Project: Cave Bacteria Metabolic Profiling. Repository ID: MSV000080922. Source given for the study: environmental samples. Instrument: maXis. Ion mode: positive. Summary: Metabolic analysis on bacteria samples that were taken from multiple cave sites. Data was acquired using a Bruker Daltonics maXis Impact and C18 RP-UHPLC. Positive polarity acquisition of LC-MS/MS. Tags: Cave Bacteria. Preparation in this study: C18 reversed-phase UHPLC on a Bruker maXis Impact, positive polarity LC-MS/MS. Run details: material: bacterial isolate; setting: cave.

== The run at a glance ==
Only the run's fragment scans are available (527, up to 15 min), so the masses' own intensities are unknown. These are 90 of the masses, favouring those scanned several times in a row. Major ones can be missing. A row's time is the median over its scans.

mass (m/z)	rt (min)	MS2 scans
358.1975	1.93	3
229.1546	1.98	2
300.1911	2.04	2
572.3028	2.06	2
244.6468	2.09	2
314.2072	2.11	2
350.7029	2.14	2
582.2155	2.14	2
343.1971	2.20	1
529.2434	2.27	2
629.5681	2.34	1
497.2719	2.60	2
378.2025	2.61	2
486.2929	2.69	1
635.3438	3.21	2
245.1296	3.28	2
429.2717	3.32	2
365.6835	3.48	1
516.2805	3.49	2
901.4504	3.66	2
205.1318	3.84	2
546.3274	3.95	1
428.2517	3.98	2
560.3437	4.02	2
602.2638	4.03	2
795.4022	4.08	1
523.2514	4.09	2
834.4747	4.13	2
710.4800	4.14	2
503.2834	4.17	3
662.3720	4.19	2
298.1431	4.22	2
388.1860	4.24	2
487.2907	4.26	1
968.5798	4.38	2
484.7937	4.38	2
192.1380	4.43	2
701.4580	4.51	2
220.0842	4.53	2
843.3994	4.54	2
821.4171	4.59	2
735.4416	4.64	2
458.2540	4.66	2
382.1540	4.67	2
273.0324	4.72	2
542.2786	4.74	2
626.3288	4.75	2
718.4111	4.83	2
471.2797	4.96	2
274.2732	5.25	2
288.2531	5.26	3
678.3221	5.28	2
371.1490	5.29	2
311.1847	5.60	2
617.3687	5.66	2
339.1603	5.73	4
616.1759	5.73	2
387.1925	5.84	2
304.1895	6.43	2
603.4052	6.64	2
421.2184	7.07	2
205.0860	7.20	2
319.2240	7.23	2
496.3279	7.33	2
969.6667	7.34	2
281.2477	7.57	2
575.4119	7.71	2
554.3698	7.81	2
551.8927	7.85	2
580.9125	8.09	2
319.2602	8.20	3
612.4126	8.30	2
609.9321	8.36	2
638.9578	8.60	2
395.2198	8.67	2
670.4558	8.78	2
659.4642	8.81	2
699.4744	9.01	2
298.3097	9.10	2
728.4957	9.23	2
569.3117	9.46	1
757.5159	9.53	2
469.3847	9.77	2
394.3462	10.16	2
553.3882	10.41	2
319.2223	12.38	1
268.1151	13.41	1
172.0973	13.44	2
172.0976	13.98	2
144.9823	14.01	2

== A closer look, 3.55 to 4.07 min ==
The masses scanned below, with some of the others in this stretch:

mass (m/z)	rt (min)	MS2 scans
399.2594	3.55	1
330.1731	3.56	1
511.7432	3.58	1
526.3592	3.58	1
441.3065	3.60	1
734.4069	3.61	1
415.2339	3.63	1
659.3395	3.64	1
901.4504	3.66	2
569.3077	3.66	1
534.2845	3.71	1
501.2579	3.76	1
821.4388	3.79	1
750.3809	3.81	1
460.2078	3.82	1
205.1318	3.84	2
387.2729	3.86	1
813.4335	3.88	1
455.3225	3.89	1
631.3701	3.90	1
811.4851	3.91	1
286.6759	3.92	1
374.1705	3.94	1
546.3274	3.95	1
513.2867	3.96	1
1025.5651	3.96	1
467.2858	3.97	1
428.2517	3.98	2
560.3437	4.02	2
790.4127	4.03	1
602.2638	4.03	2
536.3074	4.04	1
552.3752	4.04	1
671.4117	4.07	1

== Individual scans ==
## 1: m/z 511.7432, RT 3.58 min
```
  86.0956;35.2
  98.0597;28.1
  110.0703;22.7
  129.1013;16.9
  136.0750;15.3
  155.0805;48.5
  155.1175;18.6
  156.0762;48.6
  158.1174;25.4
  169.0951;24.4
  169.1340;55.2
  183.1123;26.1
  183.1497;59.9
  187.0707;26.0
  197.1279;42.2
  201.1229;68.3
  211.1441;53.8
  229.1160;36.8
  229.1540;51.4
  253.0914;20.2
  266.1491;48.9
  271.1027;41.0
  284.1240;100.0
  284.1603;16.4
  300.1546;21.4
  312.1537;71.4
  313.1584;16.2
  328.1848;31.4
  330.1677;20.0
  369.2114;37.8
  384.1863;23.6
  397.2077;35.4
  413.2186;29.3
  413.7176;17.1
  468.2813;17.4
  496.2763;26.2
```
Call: Low-mass fragments fit 86.0956 C5H12N+. Possible markers: 86.0956 (leucine or isoleucine immonium). No confident formula. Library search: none.

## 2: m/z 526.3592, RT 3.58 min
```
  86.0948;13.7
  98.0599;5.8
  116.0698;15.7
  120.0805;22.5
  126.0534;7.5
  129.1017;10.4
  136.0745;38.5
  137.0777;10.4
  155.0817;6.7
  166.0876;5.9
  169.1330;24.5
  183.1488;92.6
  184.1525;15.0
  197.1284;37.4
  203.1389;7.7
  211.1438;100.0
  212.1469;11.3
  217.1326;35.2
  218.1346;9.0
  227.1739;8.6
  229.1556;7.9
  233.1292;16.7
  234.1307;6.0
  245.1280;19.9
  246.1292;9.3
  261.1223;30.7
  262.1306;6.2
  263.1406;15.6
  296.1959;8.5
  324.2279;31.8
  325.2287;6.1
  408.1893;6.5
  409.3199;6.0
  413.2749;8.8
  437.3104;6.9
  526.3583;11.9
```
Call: Low-mass fragments fit 116.0698 C5H10NO2+, 86.0948 C5H12N+. No confident formula. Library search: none.

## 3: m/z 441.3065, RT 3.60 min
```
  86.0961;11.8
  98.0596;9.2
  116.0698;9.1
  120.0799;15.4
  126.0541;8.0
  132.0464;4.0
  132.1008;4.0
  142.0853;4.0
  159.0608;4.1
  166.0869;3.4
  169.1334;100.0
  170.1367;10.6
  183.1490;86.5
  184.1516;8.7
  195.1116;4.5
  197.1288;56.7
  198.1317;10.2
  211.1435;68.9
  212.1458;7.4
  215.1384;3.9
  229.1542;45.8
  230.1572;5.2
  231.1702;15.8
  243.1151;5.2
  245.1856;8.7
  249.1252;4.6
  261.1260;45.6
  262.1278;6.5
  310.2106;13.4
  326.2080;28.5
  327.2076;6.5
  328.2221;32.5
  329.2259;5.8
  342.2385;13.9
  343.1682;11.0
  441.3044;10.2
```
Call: Likely formula C22H40N4O5 ([M+H]+, ion C22H41N4O5+).
Peak assignments: 86.0961 C5H12N+ | 98.0596 C5H8NO+ | 116.0698 C5H10NO2+ | 120.0799 C8H10N+ | 126.0541 C6H8NO2+ | 169.1334 C9H17N2O+ | 183.1490 C10H19N2O+ | 195.1116 C10H15N2O2+ | 197.1288 C10H17N2O2+ | 211.1435 C11H19N2O2+ | 229.1542 C11H21N2O3+ | 231.1702 C11H23N2O3+ | 245.1856 C12H25N2O3+ | 310.2106 C16H28N3O3+ | 327.2076 C20H27N2O2+ | 328.2221 C16H30N3O4+ | 342.2385 C17H32N3O4+ loss of C5H9NO | 441.3044 C22H41N4O5+ (precursor)

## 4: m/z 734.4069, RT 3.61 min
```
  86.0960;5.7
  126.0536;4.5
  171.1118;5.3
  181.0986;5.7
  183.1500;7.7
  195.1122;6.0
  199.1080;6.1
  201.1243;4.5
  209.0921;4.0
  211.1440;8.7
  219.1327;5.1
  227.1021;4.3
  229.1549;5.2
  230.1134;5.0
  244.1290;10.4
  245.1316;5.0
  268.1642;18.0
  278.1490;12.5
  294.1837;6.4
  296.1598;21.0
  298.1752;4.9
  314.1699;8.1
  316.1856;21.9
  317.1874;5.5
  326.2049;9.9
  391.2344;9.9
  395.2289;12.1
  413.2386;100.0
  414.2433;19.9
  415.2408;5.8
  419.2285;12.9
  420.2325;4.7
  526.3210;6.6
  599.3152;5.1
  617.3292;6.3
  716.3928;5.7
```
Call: Best ion formula, uncertain: C35H56N7O10+.
Peak assignments: 86.0960 C5H12N+ | 171.1118 C8H15N2O2+ | 181.0986 C9H13N2O2+ | 183.1500 C10H19N2O+ | 195.1122 C10H15N2O2+ | 199.1080 C9H15N2O3+ | 201.1243 C9H17N2O3+ | 211.1440 C11H19N2O2+ | 229.1549 C11H21N2O3+ | 716.3928 C35H54N7O9+ loss of H2O

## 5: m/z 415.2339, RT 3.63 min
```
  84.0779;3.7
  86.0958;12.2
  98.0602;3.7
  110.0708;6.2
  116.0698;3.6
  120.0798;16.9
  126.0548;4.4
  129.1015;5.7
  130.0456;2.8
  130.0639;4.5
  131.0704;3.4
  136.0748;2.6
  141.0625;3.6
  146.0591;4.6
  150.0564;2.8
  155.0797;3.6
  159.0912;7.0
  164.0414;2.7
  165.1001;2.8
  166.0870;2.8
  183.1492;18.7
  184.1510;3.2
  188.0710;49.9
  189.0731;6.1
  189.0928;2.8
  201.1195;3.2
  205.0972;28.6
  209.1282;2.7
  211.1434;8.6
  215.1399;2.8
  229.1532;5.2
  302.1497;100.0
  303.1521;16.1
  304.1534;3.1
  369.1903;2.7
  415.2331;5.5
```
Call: [M+H]+ of C22H30N4O4; a weak lead is CCC(C)C(N)C(=O)N1CCCC1C(=O)NC(Cc1c[nH]c2ccccc12)C(=O)O or something close to it. Likely class: Carboxylic acids and derivatives.
Possible structures for C22H30N4O4 [M+H]+ (probability): CCC(C)C(N)C(=O)N1CCCC1C(=O)NC(Cc1c[nH]c2ccccc12)C(=O)O (0.24) | CC(C)CC(N)C(=O)N1CCCC1C(=O)NC(Cc1c[nH]c2ccccc12)C(=O)O (0.16) | not listed (0.60)
Peak assignments: 86.0958 C5H12N+ | 110.0708 C5H8N3+ | 120.0798 C8H10N+ | 126.0548 C6H8NO2+ | 129.1015 C6H13N2O+ | 130.0639 C9H8N+ | 146.0591 C9H8NO+ | 159.0912 C10H11N2+ | 183.1492 C10H19N2O+ | 188.0710 C11H10NO2+ | 205.0972 C11H13N2O2+ | 211.1434 C11H19N2O2+ | 229.1532 C11H21N2O3+ | 302.1497 C16H20N3O3+ | 415.2331 C22H31N4O4+ (precursor)

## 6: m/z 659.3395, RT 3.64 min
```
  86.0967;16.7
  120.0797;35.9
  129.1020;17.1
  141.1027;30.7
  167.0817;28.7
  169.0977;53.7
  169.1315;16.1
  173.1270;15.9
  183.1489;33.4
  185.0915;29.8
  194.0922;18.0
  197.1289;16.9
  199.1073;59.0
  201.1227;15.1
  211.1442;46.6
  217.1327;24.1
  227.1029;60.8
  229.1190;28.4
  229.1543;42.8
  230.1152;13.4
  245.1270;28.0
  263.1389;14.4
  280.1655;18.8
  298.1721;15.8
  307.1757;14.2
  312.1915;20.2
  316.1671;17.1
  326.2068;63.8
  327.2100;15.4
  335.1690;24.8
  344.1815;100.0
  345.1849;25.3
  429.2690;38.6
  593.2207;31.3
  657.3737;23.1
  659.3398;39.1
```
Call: Likely formula C32H46N6O9 ([M+H]+, ion C32H47N6O9+). A better scan would help confirm this.
Possible structures for C32H46N6O9 [M+H]+ (probability): CC(N)C(=O)N1CCCC1C(=O)NC(Cc1ccccc1)C(=O)N1CCCC1C(=O)NC(CCC(=O)O)C(=O)NC(C(=O)O)C(C)C (in silico) (0.21) | not listed (0.79)
Peak assignments: 86.0967 C5H12N+ | 120.0797 C8H10N+ | 129.1020 C6H13N2O+ | 141.1027 C7H13N2O+ | 167.0817 C8H11N2O2+ | 169.0977 C8H13N2O2+ | 183.1489 C10H19N2O+ | 185.0915 C8H13N2O3+ | 194.0922 C9H12N3O2+ | 197.1289 C10H17N2O2+ | 199.1073 C9H15N2O3+ | 201.1227 C9H17N2O3+ | 211.1442 C11H19N2O2+ | 217.1327 C13H17N2O+ | 229.1543 C11H21N2O3+ | 263.1389 C14H19N2O3+ | 280.1655 C14H22N3O3+ | 298.1721 C9H24N5O6+ | 659.3398 C32H47N6O9+ (precursor)

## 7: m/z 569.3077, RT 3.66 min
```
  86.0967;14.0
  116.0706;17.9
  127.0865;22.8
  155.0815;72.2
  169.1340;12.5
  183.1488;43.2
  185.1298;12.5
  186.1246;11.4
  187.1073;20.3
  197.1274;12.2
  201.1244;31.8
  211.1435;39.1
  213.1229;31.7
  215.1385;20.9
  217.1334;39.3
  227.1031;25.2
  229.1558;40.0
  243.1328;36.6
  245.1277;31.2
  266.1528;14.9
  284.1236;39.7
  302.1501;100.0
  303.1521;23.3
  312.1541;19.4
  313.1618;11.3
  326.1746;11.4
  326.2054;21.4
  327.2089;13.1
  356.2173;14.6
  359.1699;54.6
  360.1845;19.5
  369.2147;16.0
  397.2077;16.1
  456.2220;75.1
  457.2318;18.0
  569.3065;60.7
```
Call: Best ion formula, uncertain: C29H41N6O6+.
Possible structures for C29H40N6O6 [M+H]+ (probability): CC(C)CC(N)C(=O)N1CCCC1C(=O)NCC(=O)N1CCCC1C(=O)NC(Cc1c[nH]c2ccccc12)C(=O)O (in silico) (0.11) | not listed (0.89)
Peak assignments: 86.0967 C5H12N+ | 116.0706 C5H10NO2+ | 127.0865 C6H11N2O+ | 155.0815 C7H11N2O2+ | 169.1340 C9H17N2O+ | 183.1488 C10H19N2O+ | 185.1298 C9H17N2O2+ | 186.1246 C8H16N3O2+ | 187.1073 C8H15N2O3+ | 197.1274 C10H17N2O2+ | 201.1244 C9H17N2O3+ | 211.1435 C11H19N2O2+ | 213.1229 C10H17N2O3+ | 215.1385 C10H19N2O3+ | 217.1334 C13H17N2O+ | 229.1558 C11H21N2O3+ | 245.1277 C14H17N2O2+ | 284.1236 C12H18N3O5+ | 302.1501 C16H20N3O3+ | 312.1541 C14H22N3O5+ | 356.2173 C17H30N3O5+ | 397.2077 C18H29N4O6+ | 456.2220 C23H30N5O5+ | 569.3065 C29H41N6O6+ (precursor)

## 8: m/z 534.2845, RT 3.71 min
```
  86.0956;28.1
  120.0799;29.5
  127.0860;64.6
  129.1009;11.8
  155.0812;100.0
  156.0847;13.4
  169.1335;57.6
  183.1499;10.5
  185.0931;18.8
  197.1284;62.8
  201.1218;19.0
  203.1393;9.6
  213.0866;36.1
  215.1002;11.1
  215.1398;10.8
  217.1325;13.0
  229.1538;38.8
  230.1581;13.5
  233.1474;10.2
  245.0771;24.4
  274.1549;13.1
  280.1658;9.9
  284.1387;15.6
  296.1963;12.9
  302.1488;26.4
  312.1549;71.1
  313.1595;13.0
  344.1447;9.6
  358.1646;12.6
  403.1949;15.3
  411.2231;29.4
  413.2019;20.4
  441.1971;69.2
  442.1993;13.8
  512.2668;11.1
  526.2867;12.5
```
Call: Low-mass fragments fit 86.0956 C5H12N+. Possible markers: 86.0956 (leucine or isoleucine immonium). No confident formula. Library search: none.

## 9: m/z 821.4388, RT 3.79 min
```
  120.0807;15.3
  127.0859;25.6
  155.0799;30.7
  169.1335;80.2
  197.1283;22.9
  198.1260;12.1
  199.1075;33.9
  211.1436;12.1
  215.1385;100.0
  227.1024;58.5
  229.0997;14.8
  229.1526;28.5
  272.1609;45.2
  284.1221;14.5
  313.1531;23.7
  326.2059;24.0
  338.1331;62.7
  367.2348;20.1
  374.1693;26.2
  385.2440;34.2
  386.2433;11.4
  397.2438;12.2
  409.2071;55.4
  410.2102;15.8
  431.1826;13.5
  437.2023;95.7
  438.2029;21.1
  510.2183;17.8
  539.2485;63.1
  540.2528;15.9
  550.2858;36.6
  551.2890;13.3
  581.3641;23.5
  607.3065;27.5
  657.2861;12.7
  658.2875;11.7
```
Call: Likely formula C38H60N8O12 ([M+H]+, ion C38H61N8O12+). A better scan would help confirm this.
Possible structures for C38H60N8O12 [M+H]+ (probability): CC(C)CC(NC(=O)C(NC(=O)C1CCCN1C(=O)C(CCC(=O)O)NC(=O)C1CCC(=O)N1)C(C)C)C(=O)NCC(=O)N1CCCC1C(=O)NC(C(=O)O)C(C)C (in silico) (0.16) | not listed (0.84)
Peak assignments: 120.0807 C8H10N+ | 127.0859 C6H11N2O+ | 169.1335 C9H17N2O+ | 197.1283 C10H17N2O2+

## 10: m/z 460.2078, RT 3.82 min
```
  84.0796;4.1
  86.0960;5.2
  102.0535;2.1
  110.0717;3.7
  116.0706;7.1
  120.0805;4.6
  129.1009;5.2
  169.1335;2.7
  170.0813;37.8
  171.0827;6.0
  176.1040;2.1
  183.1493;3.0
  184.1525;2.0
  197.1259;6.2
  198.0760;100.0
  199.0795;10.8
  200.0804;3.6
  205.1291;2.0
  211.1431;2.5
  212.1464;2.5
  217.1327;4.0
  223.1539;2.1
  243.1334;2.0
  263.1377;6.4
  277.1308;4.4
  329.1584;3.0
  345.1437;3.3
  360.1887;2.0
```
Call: Low-mass fragments fit 116.0706 C5H10NO2+, 86.0960 C5H12N+. No confident formula. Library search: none.

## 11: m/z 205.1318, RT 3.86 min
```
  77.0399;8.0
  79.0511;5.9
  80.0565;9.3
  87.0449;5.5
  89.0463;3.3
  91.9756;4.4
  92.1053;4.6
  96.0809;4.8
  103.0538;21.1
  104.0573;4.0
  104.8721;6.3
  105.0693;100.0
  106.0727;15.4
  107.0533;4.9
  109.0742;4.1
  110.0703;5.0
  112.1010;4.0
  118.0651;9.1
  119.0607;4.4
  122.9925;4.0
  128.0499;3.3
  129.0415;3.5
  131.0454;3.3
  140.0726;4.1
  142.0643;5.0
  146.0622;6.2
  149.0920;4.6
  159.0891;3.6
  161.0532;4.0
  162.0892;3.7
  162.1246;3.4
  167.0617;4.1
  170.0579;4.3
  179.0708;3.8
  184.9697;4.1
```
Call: Best ion formula, uncertain: C12H17N2O+. A better scan would help confirm this.
Peak assignments: 77.0399 C6H5+ | 96.0809 C6H10N+ | 103.0538 C8H7+ | 105.0693 C8H9+ | 109.0742 C6H9N2+ loss of C6H8O | 118.0651 C8H8N+ loss of C4H9NO | 119.0607 C7H7N2+ loss of C5H10O | 142.0643 C10H8N+

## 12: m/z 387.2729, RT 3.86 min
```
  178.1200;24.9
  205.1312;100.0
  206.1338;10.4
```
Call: Ion formula C20H36N4NaO2+; adduct and structure open.
Peak assignments: 178.1200 C9H17NNaO+

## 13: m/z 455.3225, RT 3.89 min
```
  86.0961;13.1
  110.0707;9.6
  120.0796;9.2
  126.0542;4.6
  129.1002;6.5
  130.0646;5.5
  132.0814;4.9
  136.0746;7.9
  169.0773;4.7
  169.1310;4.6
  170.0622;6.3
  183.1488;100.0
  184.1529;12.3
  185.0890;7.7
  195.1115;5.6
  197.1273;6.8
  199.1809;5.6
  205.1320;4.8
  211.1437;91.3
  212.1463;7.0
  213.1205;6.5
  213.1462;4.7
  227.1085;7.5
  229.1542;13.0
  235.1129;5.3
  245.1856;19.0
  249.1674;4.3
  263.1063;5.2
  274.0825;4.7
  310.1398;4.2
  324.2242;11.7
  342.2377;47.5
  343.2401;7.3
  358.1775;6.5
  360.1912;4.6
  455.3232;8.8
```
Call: Likely formula C23H42N4O5 ([M+H]+, ion C23H43N4O5+).
Peak assignments: 86.0961 C5H12N+ | 110.0707 C5H8N3+ | 120.0796 C8H10N+ | 126.0542 C6H8NO2+ | 130.0646 C9H8N+ | 132.0814 C9H10N+ | 169.0773 C11H9N2+ | 170.0622 C11H8NO+ | 183.1488 C10H19N2O+ | 195.1115 C10H15N2O2+ | 197.1273 C10H17N2O2+ | 199.1809 C11H23N2O+ | 211.1437 C11H19N2O2+ | 213.1205 C5H17N4O5+ | 227.1085 C15H15O2+ | 229.1542 C11H21N2O3+ | 235.1129 C17H15O+ | 245.1856 C12H25N2O3+ | 249.1674 C12H25O5+ | 342.2377 C17H32N3O4+ | 455.3232 C23H43N4O5+ (precursor)

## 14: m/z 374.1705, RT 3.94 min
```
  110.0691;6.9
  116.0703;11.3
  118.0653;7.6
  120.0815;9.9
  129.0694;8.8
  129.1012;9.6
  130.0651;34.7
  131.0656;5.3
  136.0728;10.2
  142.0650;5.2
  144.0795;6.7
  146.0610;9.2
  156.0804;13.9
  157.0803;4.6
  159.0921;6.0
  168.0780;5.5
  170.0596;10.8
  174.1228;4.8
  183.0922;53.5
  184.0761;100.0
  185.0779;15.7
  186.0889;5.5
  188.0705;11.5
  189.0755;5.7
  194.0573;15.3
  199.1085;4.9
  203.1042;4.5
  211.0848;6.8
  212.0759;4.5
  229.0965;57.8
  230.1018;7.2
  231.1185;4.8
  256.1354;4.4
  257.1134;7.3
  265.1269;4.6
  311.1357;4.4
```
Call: Low-mass fragments fit 116.0703 C5H10NO2+. Candidate ion formulas, none certain: C19H24N3O5+, score 0.46. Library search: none.

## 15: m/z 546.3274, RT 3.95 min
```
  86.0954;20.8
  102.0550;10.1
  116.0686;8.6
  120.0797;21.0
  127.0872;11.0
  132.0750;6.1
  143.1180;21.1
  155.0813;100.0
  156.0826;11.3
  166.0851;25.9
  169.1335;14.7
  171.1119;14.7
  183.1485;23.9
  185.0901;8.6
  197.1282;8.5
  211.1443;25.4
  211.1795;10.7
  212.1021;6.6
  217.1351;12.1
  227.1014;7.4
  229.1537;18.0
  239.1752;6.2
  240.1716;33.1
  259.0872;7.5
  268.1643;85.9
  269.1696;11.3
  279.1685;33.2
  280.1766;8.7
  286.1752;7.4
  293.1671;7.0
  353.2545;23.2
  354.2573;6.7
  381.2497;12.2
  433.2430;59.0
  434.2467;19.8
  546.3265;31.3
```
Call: Best ion formula, uncertain: C28H44N5O6+.
Possible structures for C28H43N5O6 [M+H]+ (probability): CC(C)CC(NC(=O)C(CC(C)C)NC(=O)C1CCCN1C(=O)CN)C(=O)NC(Cc1ccccc1)C(=O)O (in silico) (0.08) | CCC(C)C(NC(=O)C1CCCN1C(=O)CN)C(=O)NC(Cc1ccccc1)C(=O)NC(CC(C)C)C(=O)O (in silico) (0.03) | not listed (0.89)
Peak assignments: 86.0954 C5H12N+ | 102.0550 C4H8NO2+ | 120.0797 C8H10N+ | 127.0872 C6H11N2O+ | 132.0750 C4H10N3O2+ | 143.1180 C7H15N2O+ | 155.0813 C7H11N2O2+ | 169.1335 C9H17N2O+ | 171.1119 C8H15N2O2+ | 183.1485 C10H19N2O+ | 197.1282 C10H17N2O2+ | 211.1443 C11H19N2O2+ | 211.1795 C12H23N2O+ | 212.1021 C9H14N3O3+ | 217.1351 C13H17N2O+ | 229.1537 C11H21N2O3+ | 239.1752 C13H23N2O2+ | 240.1716 C12H22N3O2+ | 259.0872 C17H11N2O+ | 293.1671 C19H21N2O+ | 353.2545 C18H33N4O3+ | 433.2430 C22H33N4O5+ | 546.3265 C28H44N5O6+ (precursor)

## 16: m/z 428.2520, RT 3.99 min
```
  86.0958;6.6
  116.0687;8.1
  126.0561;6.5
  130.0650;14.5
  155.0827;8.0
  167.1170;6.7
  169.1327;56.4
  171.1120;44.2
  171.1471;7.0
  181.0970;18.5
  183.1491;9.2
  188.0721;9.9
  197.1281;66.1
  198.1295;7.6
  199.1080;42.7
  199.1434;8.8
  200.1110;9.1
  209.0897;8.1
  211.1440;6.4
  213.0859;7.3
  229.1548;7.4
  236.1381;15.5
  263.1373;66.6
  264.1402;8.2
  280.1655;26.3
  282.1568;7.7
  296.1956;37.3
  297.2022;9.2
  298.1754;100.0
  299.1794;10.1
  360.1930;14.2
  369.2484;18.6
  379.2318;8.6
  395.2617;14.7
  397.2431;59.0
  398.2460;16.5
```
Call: Neutral losses: C5H8 to 360.1930. Low-mass fragments fit 86.0958 C5H12N+. No confident formula. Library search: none.

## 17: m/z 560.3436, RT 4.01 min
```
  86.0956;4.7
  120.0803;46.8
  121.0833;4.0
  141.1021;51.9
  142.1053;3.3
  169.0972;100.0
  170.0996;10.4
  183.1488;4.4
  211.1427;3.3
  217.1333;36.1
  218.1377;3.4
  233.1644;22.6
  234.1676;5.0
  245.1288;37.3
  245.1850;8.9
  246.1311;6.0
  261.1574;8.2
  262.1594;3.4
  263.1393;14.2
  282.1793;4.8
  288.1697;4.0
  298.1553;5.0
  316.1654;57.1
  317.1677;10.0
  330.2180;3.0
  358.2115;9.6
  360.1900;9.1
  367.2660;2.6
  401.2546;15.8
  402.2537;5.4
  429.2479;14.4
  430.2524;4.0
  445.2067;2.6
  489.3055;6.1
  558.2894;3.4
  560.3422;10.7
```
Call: Likely formula C29H45N5O6 ([M+H]+, ion C29H46N5O6+). Likely class: Polypeptides.
Peak assignments: 86.0956 C5H12N+ | 120.0803 C8H10N+ | 141.1021 C7H13N2O+ | 169.0972 C8H13N2O2+ | 183.1488 C10H19N2O+ | 217.1333 C13H17N2O+ | 233.1644 C14H21N2O+ | 245.1288 C14H17N2O2+ | 245.1850 C12H25N2O3+ | 263.1393 C14H19N2O3+ | 298.1553 C17H20N3O2+ | 429.2479 C23H33N4O4+ | 489.3055 C26H41N4O5+ loss of C3H5NO | 560.3422 C29H46N5O6+ (precursor)

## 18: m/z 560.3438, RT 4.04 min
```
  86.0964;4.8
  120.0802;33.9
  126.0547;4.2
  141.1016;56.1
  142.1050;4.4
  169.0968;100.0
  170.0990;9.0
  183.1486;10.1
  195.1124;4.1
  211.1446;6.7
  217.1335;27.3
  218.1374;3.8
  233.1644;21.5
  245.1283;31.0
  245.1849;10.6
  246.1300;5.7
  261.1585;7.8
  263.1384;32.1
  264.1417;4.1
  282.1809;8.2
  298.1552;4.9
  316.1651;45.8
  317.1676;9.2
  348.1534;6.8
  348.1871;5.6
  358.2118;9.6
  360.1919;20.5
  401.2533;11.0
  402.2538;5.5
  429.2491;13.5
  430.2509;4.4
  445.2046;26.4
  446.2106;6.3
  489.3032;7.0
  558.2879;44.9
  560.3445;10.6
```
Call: Likely formula C29H45N5O6 ([M+H]+, ion C29H46N5O6+). Likely class: Polypeptides.
Peak assignments: 86.0964 C5H12N+ | 120.0802 C8H10N+ | 126.0547 C6H8NO2+ | 141.1016 C7H13N2O+ | 169.0968 C8H13N2O2+ | 183.1486 C10H19N2O+ | 195.1124 C10H15N2O2+ | 211.1446 C11H19N2O2+ | 217.1335 C13H17N2O+ | 233.1644 C14H21N2O+ | 245.1283 C14H17N2O2+ | 245.1849 C12H25N2O3+ | 263.1384 C14H19N2O3+ | 282.1809 C14H24N3O3+ | 298.1552 C17H20N3O2+ | 348.1534 C17H22N3O5+ | 348.1871 C13H26N5O6+ | 401.2533 C22H33N4O3+ | 445.2046 C22H29N4O6+ | 489.3032 C26H41N4O5+ loss of C3H5NO | 560.3445 C29H46N5O6+ (precursor)

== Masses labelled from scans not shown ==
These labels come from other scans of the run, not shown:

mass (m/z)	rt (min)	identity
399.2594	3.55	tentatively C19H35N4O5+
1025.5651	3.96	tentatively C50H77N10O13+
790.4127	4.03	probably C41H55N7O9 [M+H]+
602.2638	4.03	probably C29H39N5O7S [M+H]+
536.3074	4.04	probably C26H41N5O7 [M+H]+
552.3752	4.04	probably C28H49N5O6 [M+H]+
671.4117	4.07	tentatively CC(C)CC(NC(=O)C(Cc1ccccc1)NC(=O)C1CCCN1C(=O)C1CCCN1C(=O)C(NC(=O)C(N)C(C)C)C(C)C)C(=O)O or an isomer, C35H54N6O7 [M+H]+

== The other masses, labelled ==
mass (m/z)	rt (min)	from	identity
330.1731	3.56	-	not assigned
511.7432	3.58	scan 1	not assigned
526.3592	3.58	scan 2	not assigned
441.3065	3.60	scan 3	probably C22H40N4O5 [M+H]+
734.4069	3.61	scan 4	tentatively C35H56N7O10+
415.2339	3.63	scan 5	tentatively CCC(C)C(N)C(=O)N1CCCC1C(=O)NC(Cc1c[nH]c2ccccc12)C(=O)O or an isomer, C22H30N4O4 [M+H]+
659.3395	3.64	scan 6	probably C32H46N6O9 [M+H]+
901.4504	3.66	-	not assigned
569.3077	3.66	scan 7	tentatively C29H41N6O6+
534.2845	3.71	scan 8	not assigned
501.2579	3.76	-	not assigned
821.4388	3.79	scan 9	probably C38H60N8O12 [M+H]+
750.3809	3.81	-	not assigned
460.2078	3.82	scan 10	not assigned
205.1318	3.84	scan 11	tentatively C12H17N2O+
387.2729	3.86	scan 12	C20H36N4NaO2+
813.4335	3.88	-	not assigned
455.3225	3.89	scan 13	probably C23H42N4O5 [M+H]+
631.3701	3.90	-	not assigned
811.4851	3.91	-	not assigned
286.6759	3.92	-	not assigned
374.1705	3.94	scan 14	not assigned
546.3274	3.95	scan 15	tentatively C28H44N5O6+
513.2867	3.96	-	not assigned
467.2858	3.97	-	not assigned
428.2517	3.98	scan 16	not assigned
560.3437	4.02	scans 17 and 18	probably C29H45N5O6 [M+H]+